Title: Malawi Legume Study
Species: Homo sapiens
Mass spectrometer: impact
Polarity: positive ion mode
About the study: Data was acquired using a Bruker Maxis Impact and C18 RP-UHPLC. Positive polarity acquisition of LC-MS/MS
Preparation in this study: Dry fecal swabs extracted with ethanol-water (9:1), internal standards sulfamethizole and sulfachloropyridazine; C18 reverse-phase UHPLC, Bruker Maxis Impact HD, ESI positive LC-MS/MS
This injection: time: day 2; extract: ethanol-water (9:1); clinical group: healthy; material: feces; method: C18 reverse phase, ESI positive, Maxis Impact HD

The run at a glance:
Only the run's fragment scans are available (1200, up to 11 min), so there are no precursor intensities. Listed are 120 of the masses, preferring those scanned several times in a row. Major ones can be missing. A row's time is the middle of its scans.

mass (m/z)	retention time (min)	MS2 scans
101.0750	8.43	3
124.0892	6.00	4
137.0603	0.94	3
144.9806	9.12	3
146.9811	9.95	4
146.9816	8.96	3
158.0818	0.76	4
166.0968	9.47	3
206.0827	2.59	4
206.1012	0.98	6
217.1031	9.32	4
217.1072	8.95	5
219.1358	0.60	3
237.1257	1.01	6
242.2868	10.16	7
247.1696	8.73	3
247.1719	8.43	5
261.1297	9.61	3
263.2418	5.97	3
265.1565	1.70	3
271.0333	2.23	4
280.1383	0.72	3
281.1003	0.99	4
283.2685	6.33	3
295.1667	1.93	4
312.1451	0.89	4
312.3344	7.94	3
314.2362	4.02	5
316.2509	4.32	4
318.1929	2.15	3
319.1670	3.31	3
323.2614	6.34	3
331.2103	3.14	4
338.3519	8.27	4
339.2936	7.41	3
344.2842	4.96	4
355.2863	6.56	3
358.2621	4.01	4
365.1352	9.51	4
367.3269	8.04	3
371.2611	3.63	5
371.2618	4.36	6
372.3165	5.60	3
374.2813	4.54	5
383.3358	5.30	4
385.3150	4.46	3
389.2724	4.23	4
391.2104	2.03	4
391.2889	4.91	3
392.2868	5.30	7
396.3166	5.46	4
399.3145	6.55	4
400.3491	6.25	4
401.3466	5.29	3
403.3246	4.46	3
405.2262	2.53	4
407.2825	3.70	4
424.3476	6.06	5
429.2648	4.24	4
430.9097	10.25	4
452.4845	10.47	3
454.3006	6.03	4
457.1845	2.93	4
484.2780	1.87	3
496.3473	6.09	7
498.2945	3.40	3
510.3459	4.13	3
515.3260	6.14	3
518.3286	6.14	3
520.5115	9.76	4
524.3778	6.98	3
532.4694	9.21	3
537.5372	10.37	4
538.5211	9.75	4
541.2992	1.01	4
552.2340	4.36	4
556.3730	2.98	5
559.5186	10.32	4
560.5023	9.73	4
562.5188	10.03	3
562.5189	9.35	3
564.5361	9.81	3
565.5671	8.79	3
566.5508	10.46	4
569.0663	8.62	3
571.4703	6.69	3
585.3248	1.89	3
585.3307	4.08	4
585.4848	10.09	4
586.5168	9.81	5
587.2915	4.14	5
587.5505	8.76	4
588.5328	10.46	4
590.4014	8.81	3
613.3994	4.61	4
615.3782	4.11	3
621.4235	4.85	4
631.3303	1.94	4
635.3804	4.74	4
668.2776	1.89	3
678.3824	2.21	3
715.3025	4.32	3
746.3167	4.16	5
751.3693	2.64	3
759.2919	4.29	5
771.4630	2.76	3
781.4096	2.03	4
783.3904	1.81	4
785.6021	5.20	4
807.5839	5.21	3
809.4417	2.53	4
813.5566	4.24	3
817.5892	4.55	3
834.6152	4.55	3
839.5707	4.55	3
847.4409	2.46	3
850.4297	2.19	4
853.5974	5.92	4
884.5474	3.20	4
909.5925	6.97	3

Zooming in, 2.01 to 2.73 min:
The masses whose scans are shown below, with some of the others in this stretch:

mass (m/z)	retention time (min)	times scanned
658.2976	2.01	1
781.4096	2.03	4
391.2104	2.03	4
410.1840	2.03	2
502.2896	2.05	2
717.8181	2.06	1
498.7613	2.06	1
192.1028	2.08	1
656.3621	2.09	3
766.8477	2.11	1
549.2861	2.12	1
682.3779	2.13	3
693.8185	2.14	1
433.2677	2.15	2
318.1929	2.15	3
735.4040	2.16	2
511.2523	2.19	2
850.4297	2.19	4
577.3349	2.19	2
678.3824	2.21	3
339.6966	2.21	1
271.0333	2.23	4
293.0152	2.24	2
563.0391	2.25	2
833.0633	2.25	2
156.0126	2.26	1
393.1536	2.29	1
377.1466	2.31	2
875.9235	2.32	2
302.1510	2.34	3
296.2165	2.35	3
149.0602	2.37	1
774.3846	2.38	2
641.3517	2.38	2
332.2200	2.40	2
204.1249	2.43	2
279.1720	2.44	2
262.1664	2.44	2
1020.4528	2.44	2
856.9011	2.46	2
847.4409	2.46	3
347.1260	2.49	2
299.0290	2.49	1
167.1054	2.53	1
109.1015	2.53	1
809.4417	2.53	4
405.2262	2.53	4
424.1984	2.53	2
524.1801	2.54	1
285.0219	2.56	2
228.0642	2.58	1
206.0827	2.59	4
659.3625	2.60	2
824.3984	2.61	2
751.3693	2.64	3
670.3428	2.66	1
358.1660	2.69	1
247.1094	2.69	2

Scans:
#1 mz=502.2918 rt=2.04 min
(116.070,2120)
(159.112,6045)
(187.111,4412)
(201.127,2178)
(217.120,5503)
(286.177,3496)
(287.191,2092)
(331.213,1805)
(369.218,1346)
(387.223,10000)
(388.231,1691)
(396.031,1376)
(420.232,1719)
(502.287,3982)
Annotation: Best ion formula, uncertain: C22H40N5O8+. This scan alone may not settle the call. Estimated probability 0.63.
Possible structures for C22H39N5O8 [M+H]+ (probability):
CC(C)C(NC(=O)C(N)CO)C(=O)NC(C(=O)NC(C(=O)N1CCCC1C(=O)O)C(C)O)C(C)C, p=0.18
none of these, p=0.82
Annotated peaks:
116.070 C5H10NO2+
201.127 C14H17O+
217.120 C9H17N2O4+
286.177 C13H24N3O4+
331.213 C17H31O6+
387.223 C17H31N4O6+
388.231 C19H34NO7+
420.232 C18H34N3O8+
502.287 C22H40N5O8+ (precursor)

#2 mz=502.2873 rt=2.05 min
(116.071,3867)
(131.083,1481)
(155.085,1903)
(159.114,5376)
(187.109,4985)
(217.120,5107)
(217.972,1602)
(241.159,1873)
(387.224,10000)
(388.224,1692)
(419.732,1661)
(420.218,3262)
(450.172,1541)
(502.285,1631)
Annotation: Likely formula C22H39N5O8 ([M+H]+, ion C22H40N5O8+). Estimated probability 0.89. Likely class: Carboxylic acids and derivatives. This scan alone may not settle the call.
Possible structures for C22H39N5O8 [M+H]+ (probability):
CC(C)C(NC(=O)C(N)CO)C(=O)NC(C(=O)NC(C(=O)N1CCCC1C(=O)O)C(C)O)C(C)C, p=0.27
none of these, p=0.73
Annotated peaks:
116.071 C5H10NO2+
131.083 C5H11N2O2+
155.085 C12H11+
159.114 C7H15N2O2+
217.120 C9H17N2O4+
241.159 C17H21O+
387.224 C17H31N4O6+
388.224 C21H30N3O4+
502.285 C22H40N5O8+ (precursor)

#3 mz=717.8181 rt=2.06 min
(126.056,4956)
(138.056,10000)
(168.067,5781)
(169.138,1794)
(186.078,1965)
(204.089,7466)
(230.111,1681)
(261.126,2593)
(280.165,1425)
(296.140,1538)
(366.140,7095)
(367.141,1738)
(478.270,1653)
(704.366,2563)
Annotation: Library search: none. No confident formula. By mass alone: 138.056 C7H8NO2+, 126.056 C6H8NO2+.

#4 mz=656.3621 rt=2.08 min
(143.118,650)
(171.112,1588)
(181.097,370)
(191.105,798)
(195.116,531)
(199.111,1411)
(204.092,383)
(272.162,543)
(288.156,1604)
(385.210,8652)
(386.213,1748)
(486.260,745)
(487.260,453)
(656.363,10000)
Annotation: Likely formula C29H49N7O10 ([M+H]+, ion C29H50N7O10+). Estimated probability 0.89. Likely class: Polypeptides. This scan alone may not settle the call.
Possible structures for C29H49N7O10 [M+H]+ (probability):
CC(N)C(=O)NC(C(=O)NC(C(=O)N1CCCC1C(=O)N1CCCC1C(=O)NC(C(=O)NC(C)C(=O)O)C(C)O)C(C)O)C(C)C (in silico), p=0.12
none of these, p=0.88
Annotated peaks:
143.118 C7H15N2O+
171.112 C8H15N2O2+
181.097 C9H13N2O2+
191.105 C8H11N6+
195.116 C15H15+
656.363 C29H50N7O10+ (precursor)

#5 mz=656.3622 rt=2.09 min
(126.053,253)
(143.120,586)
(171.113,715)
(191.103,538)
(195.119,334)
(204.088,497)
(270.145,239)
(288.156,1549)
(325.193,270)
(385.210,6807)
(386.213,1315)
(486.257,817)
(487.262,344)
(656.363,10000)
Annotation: Likely formula C29H49N7O10 ([M+H]+, ion C29H50N7O10+). Estimated probability 0.88.
Possible structures for C29H49N7O10 [M+H]+ (probability):
CC(N)C(=O)NC(C(=O)NC(C(=O)N1CCCC1C(=O)N1CCCC1C(=O)NC(C(=O)NC(C)C(=O)O)C(C)O)C(C)O)C(C)C (in silico), p=0.15
none of these, p=0.85
Annotated peaks:
171.113 C8H15N2O2+
656.363 C29H50N7O10+ (precursor)

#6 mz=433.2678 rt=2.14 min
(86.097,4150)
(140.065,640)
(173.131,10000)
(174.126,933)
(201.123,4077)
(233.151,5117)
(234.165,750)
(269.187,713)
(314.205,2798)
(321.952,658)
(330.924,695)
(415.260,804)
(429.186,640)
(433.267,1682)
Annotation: Likely formula C19H36N4O7 ([M+H]+, ion C19H37N4O7+). This scan alone may not settle the call. Estimated probability 0.83.
Annotated peaks:
86.097 C5H12N+
174.126 C12H16N+
201.123 C9H17N2O3+
233.151 C10H21N2O4+
269.187 C14H25N2O3+
433.267 C19H37N4O7+ (precursor)

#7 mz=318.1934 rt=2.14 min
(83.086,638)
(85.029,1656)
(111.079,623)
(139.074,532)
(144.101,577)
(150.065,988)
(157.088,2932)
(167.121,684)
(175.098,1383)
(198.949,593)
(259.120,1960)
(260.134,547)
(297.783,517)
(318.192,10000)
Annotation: Best ion formula, uncertain: C15H28NO6+.

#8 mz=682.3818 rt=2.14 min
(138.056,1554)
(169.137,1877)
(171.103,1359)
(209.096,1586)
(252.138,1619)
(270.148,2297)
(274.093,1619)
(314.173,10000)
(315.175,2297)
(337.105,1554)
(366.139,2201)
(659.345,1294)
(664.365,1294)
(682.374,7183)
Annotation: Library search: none. Tentative formulas, best first: C35H56NO12+ 0.14.

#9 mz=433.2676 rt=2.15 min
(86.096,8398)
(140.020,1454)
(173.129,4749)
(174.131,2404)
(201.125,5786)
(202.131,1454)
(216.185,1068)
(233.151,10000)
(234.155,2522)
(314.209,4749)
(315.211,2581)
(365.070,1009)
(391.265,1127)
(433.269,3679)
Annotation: Likely formula C19H36N4O7 ([M+H]+, ion C19H37N4O7+). This scan alone may not settle the call. Estimated probability 0.80.
Annotated peaks:
86.096 C5H12N+
140.020 C2H6NO6+
173.129 C8H17N2O2+
233.151 C10H21N2O4+
433.269 C19H37N4O7+ (precursor)

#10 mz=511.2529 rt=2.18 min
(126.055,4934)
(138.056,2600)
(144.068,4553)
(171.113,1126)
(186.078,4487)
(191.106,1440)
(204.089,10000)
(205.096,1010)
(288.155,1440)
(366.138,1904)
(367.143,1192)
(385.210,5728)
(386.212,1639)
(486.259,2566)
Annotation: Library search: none. No confident formula. By mass alone: 138.056 C7H8NO2+.

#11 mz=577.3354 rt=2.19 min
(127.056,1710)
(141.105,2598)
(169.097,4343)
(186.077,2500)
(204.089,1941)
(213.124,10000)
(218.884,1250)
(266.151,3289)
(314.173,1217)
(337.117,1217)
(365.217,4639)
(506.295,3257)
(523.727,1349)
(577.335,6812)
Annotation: Likely formula C28H44N6O7 ([M+H]+, ion C28H45N6O7+). Estimated probability 0.89. Likely class: Polypeptides. This scan alone may not settle the call.
Possible structures for C28H44N6O7 [M+H]+ (probability):
CC(N)C(=O)N1CCCC1C(=O)N1CCCC1C(=O)NC(C(=O)N1CCCC1C(=O)N1CCCC1C(=O)O)C(C)C (in silico), p=0.15
none of these, p=0.85
Annotated peaks:
169.097 C8H13N2O2+
213.124 C10H17N2O3+
266.151 C13H20N3O3+
337.117 C14H17N4O6+
506.295 C25H40N5O6+
577.335 C28H45N6O7+ (precursor)

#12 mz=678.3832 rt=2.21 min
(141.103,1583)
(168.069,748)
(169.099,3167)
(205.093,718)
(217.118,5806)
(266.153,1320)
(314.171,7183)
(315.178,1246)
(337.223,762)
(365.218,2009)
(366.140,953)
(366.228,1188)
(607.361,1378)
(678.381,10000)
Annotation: Likely formula C32H51N7O9 ([M+H]+, ion C32H52N7O9+). Estimated probability 0.92. Likely class: Polypeptides. This scan alone may not settle the call.
Possible structures for C32H51N7O9 [M+H]+ (probability):
CC(N)C(=O)N1CCCC1C(=O)N1CCCC1C(=O)NC(C(=O)N1CCCC1C(=O)N1CCCC1C(=O)NC(C(=O)O)C(C)O)C(C)C (in silico), p=0.18
none of these, p=0.82
Annotated peaks:
141.103 C7H13N2O+
205.093 C6H13N4O4+
217.118 C9H17N2O4+
366.140 C15H20N5O6+
678.381 C32H52N7O9+ (precursor)

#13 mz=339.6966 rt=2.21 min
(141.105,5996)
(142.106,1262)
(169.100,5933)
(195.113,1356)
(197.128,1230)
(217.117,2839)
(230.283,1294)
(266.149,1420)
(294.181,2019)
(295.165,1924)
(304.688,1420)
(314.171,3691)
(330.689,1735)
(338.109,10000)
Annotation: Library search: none. No confident formula.

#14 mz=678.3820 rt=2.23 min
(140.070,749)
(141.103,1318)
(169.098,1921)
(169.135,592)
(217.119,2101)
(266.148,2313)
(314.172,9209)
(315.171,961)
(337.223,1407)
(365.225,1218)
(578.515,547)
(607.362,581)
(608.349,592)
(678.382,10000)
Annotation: Likely formula C32H51N7O9 ([M+H]+, ion C32H52N7O9+). Estimated probability 0.92. Likely class: Polypeptides.
Possible structures for C32H51N7O9 [M+H]+ (probability):
CC(N)C(=O)N1CCCC1C(=O)N1CCCC1C(=O)NC(C(=O)N1CCCC1C(=O)N1CCCC1C(=O)NC(C(=O)O)C(C)O)C(C)C (in silico), p=0.20
none of these, p=0.80
Annotated peaks:
140.070 C7H10NO2+
141.103 C7H13N2O+
169.098 C8H13N2O2+
169.135 C9H17N2O+
315.171 C18H23N2O3+
678.382 C32H52N7O9+ (precursor)

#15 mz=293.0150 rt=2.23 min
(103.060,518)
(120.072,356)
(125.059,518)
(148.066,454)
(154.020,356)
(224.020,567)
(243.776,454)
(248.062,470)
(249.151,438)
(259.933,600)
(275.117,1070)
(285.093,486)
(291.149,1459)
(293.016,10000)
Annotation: Best ion formula, uncertain: C9H10N4NaO2S2+. This scan alone may not settle the call.

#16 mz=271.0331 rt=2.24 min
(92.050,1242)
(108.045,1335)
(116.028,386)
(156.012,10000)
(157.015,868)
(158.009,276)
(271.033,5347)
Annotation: sulfamethizole, C9H10N4O2S2, [M+H]+, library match (level 2). SMILES c1cc(S(=O)(=O)Nc2nnc(C)s2)ccc1N. Belongs to Benzene and substituted derivatives.
Annotated peaks:
92.050 C6H6N+ (*c1ccc(N)cc1)
108.045 C6H6NO+
116.028 C3H6N3S+
156.012 C6H6NO2S+ (*S(=O)(=O)c1ccc(N)cc1)
158.009 C6H8NS2+
271.033 C9H11N4O2S2+ (precursor)

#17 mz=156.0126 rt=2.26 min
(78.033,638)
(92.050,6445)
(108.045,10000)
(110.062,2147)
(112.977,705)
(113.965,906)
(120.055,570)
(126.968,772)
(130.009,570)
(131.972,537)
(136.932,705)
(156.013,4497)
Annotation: [M+H-H2O]+ of C6H7NO3S, probably Sulfanilic acid, Nc1ccc(S(=O)(=O)O)cc1. Estimated probability 0.84.
Possible structures for C6H7NO3S [M+H-H2O]+ (probability):
Sulfanilic acid, Nc1ccc(S(=O)(=O)O)cc1, p=0.84
none of these, p=0.16
Annotated peaks:
78.033 C5H4N+
92.050 C6H6N+ (*c1ccc(N)cc1)
108.045 C6H6NO+
113.965 C3NO2S+
156.013 C6H6NO2S+ (precursor)

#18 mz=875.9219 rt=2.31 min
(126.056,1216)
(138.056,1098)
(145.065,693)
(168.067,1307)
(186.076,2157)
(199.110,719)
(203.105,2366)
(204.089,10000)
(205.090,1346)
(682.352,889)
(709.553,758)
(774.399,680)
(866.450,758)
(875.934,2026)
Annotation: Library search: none. No confident formula. By mass alone: 138.056 C7H8NO2+, 126.056 C6H8NO2+.

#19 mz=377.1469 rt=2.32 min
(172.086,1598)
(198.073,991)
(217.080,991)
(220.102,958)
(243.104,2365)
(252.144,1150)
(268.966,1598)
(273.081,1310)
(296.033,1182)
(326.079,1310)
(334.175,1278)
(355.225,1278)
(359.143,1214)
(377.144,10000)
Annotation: Composition C17H21N4O6+; not identified further. This scan alone may not settle the call.

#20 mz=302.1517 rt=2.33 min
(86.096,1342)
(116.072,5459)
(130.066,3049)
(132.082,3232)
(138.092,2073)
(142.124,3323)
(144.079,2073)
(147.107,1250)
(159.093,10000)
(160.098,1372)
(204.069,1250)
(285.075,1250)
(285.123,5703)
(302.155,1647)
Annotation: Best ion formula, uncertain: C16H20N3O3+. Estimated probability 0.79. Likely class: Carboxylic acids and derivatives.
Annotated peaks:
86.096 C5H12N+
116.072 C5H10NO2+
130.066 C9H8N+
138.092 C8H12NO+
142.124 C8H16NO+
285.123 C16H17N2O3+

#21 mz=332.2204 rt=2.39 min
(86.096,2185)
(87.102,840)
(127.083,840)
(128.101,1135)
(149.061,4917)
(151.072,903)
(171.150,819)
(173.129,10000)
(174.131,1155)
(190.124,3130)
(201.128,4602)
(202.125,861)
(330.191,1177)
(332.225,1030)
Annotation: Best ion formula, uncertain: C15H30N3O5+. This scan alone may not settle the call. Estimated probability 0.72.
Possible structures for C15H29N3O5 [M+H]+ (probability):
Ser-Leu-Leu, CC(C)CC(NC(=O)C(CC(C)C)NC(=O)C(N)CO)C(=O)O, p=0.09
Ser-Ile-Leu, CCC(C)C(NC(=O)C(N)CO)C(=O)NC(CC(C)C)C(=O)O, p=0.03
Ser-Leu-Ile, CCC(C)C(NC(=O)C(CC(C)C)NC(=O)C(N)CO)C(=O)O, p=0.03
none of these, p=0.85
Annotated peaks:
86.096 C5H12N+
149.061 C9H9O2+
151.072 C4H11N2O4+
171.150 C9H19N2O+
173.129 C8H17N2O2+
190.124 C12H16NO+
201.128 C14H17O+

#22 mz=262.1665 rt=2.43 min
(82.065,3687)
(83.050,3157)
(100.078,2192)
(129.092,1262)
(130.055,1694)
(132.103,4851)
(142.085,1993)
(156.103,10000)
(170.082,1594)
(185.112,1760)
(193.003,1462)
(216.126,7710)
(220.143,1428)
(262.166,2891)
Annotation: Likely formula C12H23NO5 ([M+H]+, ion C12H24NO5+). This scan alone may not settle the call. Estimated probability 0.71.
Annotated peaks:
82.065 C5H8N+
83.050 C5H7O+
129.092 C7H13O2+
132.103 C6H14NO2+
142.085 C7H12NO2+
156.103 C8H14NO2+
262.166 C12H24NO5+ (precursor)

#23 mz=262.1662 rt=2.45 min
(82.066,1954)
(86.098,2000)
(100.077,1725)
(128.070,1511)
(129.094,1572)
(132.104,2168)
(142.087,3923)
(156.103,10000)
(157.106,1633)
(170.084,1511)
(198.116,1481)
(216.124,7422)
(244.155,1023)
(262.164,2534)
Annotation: Likely formula C12H23NO5 ([M+H]+, ion C12H24NO5+). Estimated probability 0.95.
Annotated peaks:
82.066 C5H8N+
86.098 C5H12N+
128.070 C6H10NO2+
142.087 C7H12NO2+
156.103 C8H14NO2+
216.124 C10H18NO4+
244.155 C12H22NO4+
262.164 C12H24NO5+ (precursor)

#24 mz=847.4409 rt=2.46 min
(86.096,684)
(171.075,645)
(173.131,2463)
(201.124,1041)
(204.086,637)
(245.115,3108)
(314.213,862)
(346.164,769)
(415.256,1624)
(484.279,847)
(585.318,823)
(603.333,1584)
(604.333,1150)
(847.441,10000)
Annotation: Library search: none. No confident formula. By mass alone: 86.096 C5H12N+.

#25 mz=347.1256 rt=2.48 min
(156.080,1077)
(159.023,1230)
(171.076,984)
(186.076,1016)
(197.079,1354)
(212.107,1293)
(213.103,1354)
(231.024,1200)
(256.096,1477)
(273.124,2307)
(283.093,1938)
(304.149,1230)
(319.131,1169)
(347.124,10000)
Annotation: Best ion formula, uncertain: C20H20NaO4+. Another ion of the same compound would help confirm this.

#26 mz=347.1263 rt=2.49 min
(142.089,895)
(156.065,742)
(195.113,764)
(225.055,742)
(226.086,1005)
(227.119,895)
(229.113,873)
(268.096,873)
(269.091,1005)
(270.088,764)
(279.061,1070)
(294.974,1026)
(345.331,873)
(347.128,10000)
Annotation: Best ion formula, uncertain: C20H20NaO4+. Another ion of the same compound would help confirm this.

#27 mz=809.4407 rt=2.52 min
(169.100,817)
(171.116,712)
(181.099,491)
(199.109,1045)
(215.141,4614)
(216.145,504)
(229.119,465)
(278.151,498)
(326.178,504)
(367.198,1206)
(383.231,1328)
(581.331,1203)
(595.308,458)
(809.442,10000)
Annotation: Best ion formula, uncertain: C37H61N8O12+. Estimated probability 0.56.
Annotated peaks:
171.116 C13H15+
199.109 C9H15N2O3+
215.141 C10H19N2O3+
278.151 C14H20N3O3+
326.178 C9H24N7O6+
809.442 C37H61N8O12+ (precursor)

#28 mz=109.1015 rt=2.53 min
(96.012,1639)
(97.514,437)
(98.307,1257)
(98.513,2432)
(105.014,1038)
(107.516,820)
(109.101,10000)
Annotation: Best ion formula, uncertain: C8H13+. This scan alone may not settle the call.

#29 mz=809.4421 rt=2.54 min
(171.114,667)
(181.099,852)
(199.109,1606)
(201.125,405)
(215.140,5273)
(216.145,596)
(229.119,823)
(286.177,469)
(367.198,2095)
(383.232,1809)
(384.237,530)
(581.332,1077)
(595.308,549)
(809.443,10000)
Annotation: Best ion formula, uncertain: C37H61N8O12+. Estimated probability 0.56.
Annotated peaks:
171.114 C8H15N2O2+
199.109 C9H15N2O3+
201.125 C9H17N2O3+
215.140 C10H19N2O3+
809.443 C37H61N8O12+ (precursor)

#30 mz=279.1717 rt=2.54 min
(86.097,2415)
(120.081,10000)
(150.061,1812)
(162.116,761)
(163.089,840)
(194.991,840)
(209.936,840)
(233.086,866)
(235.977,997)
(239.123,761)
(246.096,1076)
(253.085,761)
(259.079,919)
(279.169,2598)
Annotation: Likely formula C15H22N2O3 ([M+H]+, ion C15H23N2O3+). Estimated probability 0.81.
Annotated peaks:
86.097 C5H12N+
120.081 C8H10N+
279.169 C15H23N2O3+ (precursor)

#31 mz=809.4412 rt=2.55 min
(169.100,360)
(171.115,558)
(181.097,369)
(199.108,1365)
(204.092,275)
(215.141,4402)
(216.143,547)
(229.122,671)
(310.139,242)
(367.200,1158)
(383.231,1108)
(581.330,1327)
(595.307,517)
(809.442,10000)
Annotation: Best ion formula, uncertain: C37H61N8O12+. Estimated probability 0.56.
Annotated peaks:
169.100 C13H13+
181.097 C9H13N2O2+
199.108 C9H15N2O3+
809.442 C37H61N8O12+ (precursor)

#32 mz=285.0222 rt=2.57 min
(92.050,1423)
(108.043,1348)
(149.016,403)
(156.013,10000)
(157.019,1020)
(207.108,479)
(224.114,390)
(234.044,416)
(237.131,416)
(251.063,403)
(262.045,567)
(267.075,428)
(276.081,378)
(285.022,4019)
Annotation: [M+H]+ of C10H9ClN4O2S, probably Sulfachloropyridazine, Nc1ccc(S(=O)(=O)Nc2ccc(Cl)nn2)cc1.

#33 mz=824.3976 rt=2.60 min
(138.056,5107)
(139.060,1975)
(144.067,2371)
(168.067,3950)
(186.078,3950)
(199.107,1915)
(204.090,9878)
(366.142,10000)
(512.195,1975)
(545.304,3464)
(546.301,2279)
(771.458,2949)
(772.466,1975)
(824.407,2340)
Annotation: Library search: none. No confident formula. By mass alone: 138.056 C7H8NO2+.

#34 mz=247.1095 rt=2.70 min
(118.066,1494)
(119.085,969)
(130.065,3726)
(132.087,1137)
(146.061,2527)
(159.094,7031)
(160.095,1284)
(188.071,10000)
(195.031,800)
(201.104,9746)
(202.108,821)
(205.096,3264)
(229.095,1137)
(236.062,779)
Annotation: [M+H]+ of C13H14N2O3, probably N-Acetyltryptophan, CC(=O)NC(Cc1c[nH]c2ccccc12)C(=O)O. Estimated probability 0.85. Likely class: Carboxylic acids and derivatives.
Possible structures for C13H14N2O3 [M+H]+ (probability):
N-Acetyltryptophan, CC(=O)NC(Cc1c[nH]c2ccccc12)C(=O)O, p=0.85
none of these, p=0.15
Annotated peaks:
118.066 C8H8N+ (*c1c[nH]c2ccccc12)
119.085 C9H11+
130.065 C9H8N+ indolylmethyl (quinolinium)
146.061 C9H8NO+
188.071 C11H10NO2+ (*C(Cc1c[nH]c2ccccc12)C(=O)O)
201.104 C12H13N2O+
205.096 C11H13N2O2+

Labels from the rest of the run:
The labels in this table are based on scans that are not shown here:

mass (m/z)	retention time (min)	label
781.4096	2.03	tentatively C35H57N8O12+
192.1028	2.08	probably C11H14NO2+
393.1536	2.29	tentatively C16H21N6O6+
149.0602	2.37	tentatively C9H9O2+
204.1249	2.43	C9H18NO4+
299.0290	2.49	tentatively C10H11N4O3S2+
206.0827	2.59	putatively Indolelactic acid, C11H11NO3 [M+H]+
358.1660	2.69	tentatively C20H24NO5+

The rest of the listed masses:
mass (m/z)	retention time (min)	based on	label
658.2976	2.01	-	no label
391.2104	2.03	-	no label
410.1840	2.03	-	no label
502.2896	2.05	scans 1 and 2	probably C22H39N5O8 [M+H]+
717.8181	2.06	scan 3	no label
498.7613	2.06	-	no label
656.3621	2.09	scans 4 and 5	probably C29H49N7O10 [M+H]+
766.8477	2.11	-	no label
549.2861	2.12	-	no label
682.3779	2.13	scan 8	no label
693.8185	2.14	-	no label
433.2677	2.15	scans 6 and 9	probably C19H36N4O7 [M+H]+
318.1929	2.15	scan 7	tentatively C15H28NO6+
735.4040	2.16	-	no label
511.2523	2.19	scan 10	no label
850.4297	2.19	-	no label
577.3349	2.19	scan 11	probably C28H44N6O7 [M+H]+
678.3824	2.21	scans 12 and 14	probably C32H51N7O9 [M+H]+
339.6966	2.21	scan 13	no label
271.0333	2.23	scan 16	putatively sulfamethizole, C9H10N4O2S2 [M+H]+, often an added standard
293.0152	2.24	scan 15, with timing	probably [M+Na]+ of the molecule that gives 271.0333 (putatively sulfamethizole), often an added standard
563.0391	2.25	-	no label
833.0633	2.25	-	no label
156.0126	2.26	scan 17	likely Sulfanilic acid, C6H7NO3S [M+H-H2O]+, usually a lab contaminant
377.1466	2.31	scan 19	probably C17H21N4O6+
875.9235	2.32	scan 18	no label
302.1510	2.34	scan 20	tentatively C16H20N3O3+
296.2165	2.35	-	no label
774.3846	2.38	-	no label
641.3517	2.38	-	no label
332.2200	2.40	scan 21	tentatively C15H30N3O5+
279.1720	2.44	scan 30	probably C15H22N2O3 [M+H]+
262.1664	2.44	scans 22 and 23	probably C12H23NO5 [M+H]+
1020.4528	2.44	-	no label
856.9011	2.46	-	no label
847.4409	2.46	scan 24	no label
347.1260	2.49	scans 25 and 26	tentatively C20H20NaO4+
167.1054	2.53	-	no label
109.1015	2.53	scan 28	tentatively C8H13+
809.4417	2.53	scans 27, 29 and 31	tentatively C37H61N8O12+
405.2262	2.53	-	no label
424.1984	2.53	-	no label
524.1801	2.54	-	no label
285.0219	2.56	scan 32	likely Sulfachloropyridazine, C10H9ClN4O2S [M+H]+, often an added standard
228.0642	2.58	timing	probably [M+Na]+ of the molecule that gives 206.0827 (putatively Indolelactic acid)
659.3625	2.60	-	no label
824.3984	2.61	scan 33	no label
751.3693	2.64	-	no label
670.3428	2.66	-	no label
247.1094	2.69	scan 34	likely N-Acetyltryptophan, C13H14N2O3 [M+H]+

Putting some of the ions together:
- At 2.23 min, 2 masses probably come from one molecule, putatively sulfamethizole (C9H10N4O2S2), often an added standard: 271.0333 [M+H]+ and 293.0152 [M+Na]+.
- At 2.59 min, 2 masses probably come from one molecule, putatively Indolelactic acid (C11H11NO3): 206.0827 [M+H]+ and 228.0642 [M+Na]+.